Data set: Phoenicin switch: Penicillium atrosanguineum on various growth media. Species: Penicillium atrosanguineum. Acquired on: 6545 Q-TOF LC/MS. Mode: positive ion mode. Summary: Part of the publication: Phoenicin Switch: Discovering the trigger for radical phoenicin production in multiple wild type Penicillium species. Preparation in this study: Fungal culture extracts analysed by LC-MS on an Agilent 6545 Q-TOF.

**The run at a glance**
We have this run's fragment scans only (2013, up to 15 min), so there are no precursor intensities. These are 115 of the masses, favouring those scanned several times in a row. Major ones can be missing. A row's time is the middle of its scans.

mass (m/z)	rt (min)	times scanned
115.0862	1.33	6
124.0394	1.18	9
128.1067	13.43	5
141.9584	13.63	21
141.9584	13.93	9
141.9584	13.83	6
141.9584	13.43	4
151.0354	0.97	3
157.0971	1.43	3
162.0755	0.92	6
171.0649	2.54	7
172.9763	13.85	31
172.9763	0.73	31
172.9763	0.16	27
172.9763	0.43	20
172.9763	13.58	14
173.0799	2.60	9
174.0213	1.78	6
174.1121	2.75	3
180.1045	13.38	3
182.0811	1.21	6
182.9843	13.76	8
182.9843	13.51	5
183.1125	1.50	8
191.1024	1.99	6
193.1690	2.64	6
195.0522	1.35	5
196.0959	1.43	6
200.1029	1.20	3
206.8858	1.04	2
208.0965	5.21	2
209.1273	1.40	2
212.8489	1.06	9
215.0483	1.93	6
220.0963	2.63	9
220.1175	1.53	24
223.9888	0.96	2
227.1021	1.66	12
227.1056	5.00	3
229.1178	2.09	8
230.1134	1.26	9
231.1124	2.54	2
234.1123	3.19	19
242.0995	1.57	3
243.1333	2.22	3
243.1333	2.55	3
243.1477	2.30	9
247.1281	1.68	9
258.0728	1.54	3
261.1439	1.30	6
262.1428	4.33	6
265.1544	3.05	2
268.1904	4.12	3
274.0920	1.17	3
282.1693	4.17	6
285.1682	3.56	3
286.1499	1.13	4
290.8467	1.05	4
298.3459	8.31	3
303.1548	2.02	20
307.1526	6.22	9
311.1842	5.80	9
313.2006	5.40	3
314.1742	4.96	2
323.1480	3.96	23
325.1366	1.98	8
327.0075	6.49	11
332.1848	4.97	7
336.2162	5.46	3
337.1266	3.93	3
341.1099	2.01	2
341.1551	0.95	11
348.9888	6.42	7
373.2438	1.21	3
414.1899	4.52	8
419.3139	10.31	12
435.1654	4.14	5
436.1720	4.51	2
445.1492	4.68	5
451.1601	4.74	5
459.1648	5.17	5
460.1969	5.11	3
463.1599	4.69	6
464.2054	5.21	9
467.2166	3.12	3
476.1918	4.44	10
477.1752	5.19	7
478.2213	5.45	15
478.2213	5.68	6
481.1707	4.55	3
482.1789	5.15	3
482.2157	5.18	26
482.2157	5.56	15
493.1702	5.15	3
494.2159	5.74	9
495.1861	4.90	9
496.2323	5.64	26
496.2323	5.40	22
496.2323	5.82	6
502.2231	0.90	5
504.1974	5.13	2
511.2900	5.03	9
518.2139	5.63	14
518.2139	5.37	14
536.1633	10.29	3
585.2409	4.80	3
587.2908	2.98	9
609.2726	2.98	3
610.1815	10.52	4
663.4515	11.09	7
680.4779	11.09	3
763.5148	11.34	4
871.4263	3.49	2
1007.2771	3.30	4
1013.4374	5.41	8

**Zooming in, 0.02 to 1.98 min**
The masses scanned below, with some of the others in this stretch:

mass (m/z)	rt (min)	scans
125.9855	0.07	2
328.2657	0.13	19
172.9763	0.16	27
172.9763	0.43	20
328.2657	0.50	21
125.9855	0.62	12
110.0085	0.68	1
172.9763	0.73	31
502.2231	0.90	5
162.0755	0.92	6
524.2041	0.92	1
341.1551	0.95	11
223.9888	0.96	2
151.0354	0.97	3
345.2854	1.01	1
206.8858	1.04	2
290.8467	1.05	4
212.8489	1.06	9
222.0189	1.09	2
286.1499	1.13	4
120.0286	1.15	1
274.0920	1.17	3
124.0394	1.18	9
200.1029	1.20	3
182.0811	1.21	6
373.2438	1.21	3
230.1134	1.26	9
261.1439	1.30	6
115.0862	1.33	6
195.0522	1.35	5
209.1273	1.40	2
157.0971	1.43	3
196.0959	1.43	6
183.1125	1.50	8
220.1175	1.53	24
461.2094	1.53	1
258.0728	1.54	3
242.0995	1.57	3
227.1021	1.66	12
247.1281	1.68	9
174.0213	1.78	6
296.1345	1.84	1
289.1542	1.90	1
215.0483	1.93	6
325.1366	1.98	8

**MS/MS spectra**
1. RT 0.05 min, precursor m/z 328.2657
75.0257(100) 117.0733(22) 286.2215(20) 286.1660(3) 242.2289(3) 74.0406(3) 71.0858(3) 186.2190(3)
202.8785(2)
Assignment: Candidate ion formulas, none certain: C19H38NOS+, score 0.33. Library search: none.

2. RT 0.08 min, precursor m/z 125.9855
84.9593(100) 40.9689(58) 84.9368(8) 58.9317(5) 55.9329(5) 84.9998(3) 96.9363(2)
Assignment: Reads as inorganic or metal-containing ion.

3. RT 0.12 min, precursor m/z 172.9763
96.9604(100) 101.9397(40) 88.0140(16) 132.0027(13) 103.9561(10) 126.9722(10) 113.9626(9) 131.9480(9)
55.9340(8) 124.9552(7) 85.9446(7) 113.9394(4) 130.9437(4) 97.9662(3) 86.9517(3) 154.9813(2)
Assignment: Reads as inorganic or metal-containing ion.

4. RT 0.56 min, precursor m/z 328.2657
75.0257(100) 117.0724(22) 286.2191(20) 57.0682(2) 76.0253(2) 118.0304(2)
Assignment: Precursor loses C3H6 to 286.2191. Candidate ion formulas, none certain: C19H38NOS+, score 0.36. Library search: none.

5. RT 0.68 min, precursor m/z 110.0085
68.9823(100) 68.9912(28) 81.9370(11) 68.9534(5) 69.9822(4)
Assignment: Reads as inorganic or metal-containing ion.

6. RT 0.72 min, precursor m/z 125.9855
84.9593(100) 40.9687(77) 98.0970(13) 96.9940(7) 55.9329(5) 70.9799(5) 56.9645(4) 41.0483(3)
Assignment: Reads as inorganic or metal-containing ion.

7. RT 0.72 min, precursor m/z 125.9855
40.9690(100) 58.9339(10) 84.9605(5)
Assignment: Reads as inorganic or metal-containing ion. A better scan would help confirm this.

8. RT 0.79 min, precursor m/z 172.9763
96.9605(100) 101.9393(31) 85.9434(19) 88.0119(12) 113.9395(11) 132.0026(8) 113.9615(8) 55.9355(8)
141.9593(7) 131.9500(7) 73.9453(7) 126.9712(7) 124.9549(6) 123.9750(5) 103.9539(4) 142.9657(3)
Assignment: Reads as inorganic or metal-containing ion.

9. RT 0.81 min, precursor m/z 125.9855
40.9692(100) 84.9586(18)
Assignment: Reads as inorganic or metal-containing ion. A better scan would help confirm this.

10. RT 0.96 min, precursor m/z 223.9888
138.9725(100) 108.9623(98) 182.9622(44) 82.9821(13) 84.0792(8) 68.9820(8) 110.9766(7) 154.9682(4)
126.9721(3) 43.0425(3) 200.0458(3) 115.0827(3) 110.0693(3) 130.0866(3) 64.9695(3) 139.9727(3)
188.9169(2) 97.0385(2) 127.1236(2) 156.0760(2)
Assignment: Reads as inorganic or metal-containing ion.

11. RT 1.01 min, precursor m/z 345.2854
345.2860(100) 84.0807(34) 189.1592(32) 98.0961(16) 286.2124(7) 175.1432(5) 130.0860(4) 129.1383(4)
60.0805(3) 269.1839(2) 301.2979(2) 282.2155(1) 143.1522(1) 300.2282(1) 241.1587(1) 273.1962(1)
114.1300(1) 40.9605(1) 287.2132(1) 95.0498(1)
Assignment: Precursor loses C3H9N to 286.2124. Small ions: 130.0860 C6H12NO2+, 129.1383 C7H17N2+, 98.0961 C6H12N+, 84.0807 C5H10N+, 60.0805 C3H10N+. Often a marker: 84.0807 (lysine or pipecolate immonium); isomers are possible. Formula: undetermined. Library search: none.

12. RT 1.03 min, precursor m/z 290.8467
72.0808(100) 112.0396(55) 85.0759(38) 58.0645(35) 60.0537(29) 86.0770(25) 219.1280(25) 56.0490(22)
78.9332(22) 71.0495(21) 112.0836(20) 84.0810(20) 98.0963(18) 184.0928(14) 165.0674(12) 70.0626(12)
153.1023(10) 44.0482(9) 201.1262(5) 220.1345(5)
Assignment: Reads as inorganic or metal-containing ion. A better scan would help confirm this.

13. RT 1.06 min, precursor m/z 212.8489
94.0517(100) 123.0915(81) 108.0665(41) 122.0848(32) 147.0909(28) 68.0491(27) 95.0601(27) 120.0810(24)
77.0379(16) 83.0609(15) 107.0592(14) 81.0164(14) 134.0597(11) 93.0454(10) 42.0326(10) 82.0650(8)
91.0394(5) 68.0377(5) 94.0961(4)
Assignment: Formula: undetermined. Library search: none.

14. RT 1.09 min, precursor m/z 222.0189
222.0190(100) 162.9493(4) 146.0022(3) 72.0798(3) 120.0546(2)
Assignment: Ion formula probably C5H13KNO4S+. This ion alone may not settle the call.

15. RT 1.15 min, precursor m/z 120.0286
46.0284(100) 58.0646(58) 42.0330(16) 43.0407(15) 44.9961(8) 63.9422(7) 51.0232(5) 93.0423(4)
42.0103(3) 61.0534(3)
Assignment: Precursor loses C2H2O3 to 46.0284. Assigned product ions: 46.0284 CH4NO+, 42.0330 C2H4N+. C3H6NO4+; most likely C3H5NO4 as [M+H]+. No structure assigned.
Structure candidates for C3H5NO4 [M+H]+, most likely first:
  Hadacidin, O=CN(O)CC(=O)O (0.27)
  Aminomalonic acid, NC(C(=O)O)C(=O)O (0.18)
  3-(hydroxyamino)-3-oxopropanoic acid, O=C(O)CC(=O)NO (0.15)
  3-Nitropropionic acid, O=C(O)CC[N+](=O)[O-] (0.04)
  3-amino-2-hydroxy-3-oxopropanoic acid, NC(=O)C(O)C(=O)O (in silico) (0.04)
  not listed (0.32)

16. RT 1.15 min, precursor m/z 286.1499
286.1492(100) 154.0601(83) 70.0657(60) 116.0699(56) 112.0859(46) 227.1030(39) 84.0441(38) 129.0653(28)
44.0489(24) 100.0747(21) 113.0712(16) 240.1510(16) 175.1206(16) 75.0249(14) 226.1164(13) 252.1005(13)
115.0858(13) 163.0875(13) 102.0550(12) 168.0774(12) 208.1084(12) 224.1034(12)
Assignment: Assigned product ions: 154.0601 C6H8N3O2+, 70.0657 C4H8N+. Ion formula probably C11H20N5O4+. Class: Carboxylic acids and derivatives.
Structure candidates for C11H19N5O4 [M+H]+, most likely first:
  NC(N)=NCCCC(NC(=O)C1CCC(=O)N1)C(=O)O (0.39)
  not listed (0.61)

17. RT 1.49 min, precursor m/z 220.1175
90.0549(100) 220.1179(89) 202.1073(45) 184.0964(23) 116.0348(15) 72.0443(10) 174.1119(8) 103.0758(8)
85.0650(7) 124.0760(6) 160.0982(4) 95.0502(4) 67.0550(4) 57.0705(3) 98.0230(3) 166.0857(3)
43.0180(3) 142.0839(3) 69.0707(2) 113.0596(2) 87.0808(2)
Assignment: The precursor loses H2O (water) to 202.1073, H4O2 (two waters) to 184.0964, CH2O2 (formic acid (or H2O + CO)) to 174.1119. Level 2: pantothenic acid | C9H17NO5 | [M+H]+ | C(C)(C)(CO)C(O)C(=O)NCCC(=O)O. Class: Organic oxygen compounds > Organooxygen compounds.

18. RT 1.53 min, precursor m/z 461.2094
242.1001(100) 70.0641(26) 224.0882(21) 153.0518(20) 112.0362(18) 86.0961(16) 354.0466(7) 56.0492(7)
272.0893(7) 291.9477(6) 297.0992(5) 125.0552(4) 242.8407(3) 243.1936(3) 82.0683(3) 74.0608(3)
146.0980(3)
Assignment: Elutes with scan 17, and the two masses fit one molecule, C9H17NO5, as [M+H]+ there and [2M+Na]+ here. The ion is then C18H34N2NaO10+.

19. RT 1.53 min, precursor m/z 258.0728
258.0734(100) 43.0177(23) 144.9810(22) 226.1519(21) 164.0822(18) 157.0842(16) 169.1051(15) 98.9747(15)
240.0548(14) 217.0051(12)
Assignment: Comes out with scan 17, and together they fit one molecule, C9H17NO5, as [M+H]+ there and [M+K]+ here. That would make the ion C9H17KNO5+.

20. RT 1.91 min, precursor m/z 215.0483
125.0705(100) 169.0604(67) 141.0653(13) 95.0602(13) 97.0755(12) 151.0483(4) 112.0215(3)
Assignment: Peaks explained: 169.0604 C7H9N2O3+, 141.0653 C6H9N2O2+, 125.0705 C6H9N2O+, 97.0755 C5H9N2+, 95.0602 C5H7N2+. Ion formula probably C8H11N2O3S+.

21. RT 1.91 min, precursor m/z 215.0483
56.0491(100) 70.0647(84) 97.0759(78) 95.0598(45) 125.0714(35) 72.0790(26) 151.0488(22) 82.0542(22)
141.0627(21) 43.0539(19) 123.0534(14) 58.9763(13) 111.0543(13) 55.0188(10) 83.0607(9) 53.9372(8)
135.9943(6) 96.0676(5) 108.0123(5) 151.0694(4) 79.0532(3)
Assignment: Fragments: 97.0759 C5H9N2+, 95.0598 C5H7N2+, 70.0647 C4H8N+, 56.0491 C3H6N+. Ion formula probably C8H11N2O3S+.

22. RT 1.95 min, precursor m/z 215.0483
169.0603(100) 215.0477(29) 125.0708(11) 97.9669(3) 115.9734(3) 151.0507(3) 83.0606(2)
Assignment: Assigned product ions: 169.0603 C7H9N2O3+, 125.0708 C6H9N2O+. Ion formula probably C8H11N2O3S+.

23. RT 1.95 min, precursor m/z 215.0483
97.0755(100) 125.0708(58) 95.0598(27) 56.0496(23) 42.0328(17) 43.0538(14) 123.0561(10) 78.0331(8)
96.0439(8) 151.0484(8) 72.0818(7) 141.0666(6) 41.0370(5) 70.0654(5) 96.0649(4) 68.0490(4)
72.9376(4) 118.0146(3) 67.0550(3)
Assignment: Fragment formulas: 125.0708 C6H9N2O+, 97.0755 C5H9N2+, 95.0598 C5H7N2+, 56.0496 C3H6N+, 43.0538 C3H7+, 42.0328 C2H4N+. Ion formula probably C8H11N2O3S+.

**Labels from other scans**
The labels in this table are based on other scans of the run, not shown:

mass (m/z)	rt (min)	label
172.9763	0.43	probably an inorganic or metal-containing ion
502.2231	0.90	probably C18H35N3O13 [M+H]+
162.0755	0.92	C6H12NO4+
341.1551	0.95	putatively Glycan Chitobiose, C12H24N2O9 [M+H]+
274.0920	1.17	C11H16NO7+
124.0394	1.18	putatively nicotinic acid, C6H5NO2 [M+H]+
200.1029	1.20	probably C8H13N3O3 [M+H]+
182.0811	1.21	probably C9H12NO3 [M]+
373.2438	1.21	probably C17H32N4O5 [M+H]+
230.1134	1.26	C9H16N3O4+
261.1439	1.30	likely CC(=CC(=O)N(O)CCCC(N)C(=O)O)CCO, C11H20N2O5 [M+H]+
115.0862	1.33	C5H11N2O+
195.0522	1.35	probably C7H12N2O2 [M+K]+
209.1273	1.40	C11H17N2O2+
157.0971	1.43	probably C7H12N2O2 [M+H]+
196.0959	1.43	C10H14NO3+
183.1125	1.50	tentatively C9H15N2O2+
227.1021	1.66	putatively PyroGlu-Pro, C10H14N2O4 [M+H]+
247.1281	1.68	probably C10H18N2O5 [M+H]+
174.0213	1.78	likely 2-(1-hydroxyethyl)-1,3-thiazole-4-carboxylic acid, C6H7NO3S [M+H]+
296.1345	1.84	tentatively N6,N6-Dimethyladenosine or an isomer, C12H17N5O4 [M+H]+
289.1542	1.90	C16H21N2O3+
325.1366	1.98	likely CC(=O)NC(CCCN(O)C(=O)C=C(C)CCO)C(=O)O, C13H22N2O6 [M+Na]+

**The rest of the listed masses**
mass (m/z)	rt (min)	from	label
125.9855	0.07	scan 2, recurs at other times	probably an inorganic or metal-containing ion (perhaps background, or a peak's tail)
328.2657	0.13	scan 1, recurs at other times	unknown (perhaps background, or a peak's tail)
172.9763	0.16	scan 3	probably an inorganic or metal-containing ion
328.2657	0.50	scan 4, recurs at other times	unknown (perhaps background, or a peak's tail)
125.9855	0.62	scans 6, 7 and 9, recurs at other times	probably an inorganic or metal-containing ion (perhaps background, or a peak's tail)
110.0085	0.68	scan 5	probably an inorganic or metal-containing ion
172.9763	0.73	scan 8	probably an inorganic or metal-containing ion
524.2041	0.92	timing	probably [M+Na]+ of the molecule that gives 502.2231 (C18H35N3O13)
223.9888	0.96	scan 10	probably an inorganic or metal-containing ion
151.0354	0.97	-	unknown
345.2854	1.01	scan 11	unknown
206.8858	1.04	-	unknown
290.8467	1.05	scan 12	probably an inorganic or metal-containing ion
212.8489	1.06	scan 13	unknown
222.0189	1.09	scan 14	tentatively C5H13KNO4S+
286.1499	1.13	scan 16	tentatively C11H20N5O4+
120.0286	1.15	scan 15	probably C3H5NO4 [M+H]+
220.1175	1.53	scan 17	putatively pantothenic acid, C9H17NO5 [M+H]+
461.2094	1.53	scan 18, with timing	probably [2M+Na]+ of the molecule that gives 220.1175 (putatively pantothenic acid)
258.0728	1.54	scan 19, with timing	probably [M+K]+ of the molecule that gives 220.1175 (putatively pantothenic acid)
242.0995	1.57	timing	probably [M+Na]+ of the molecule that gives 220.1175 (putatively pantothenic acid)
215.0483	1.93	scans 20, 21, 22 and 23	tentatively C8H11N2O3S+

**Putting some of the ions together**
- At 0.90 min, 2 masses probably come from one molecule, C18H35N3O13: 502.2231 [M+H]+ and 524.2041 [M+Na]+.
- At 1.53 min, 4 masses probably come from one molecule, putatively pantothenic acid (C9H17NO5): 220.1175 [M+H]+, 242.0995 [M+Na]+, 258.0728 [M+K]+ and 461.2094 [2M+Na]+.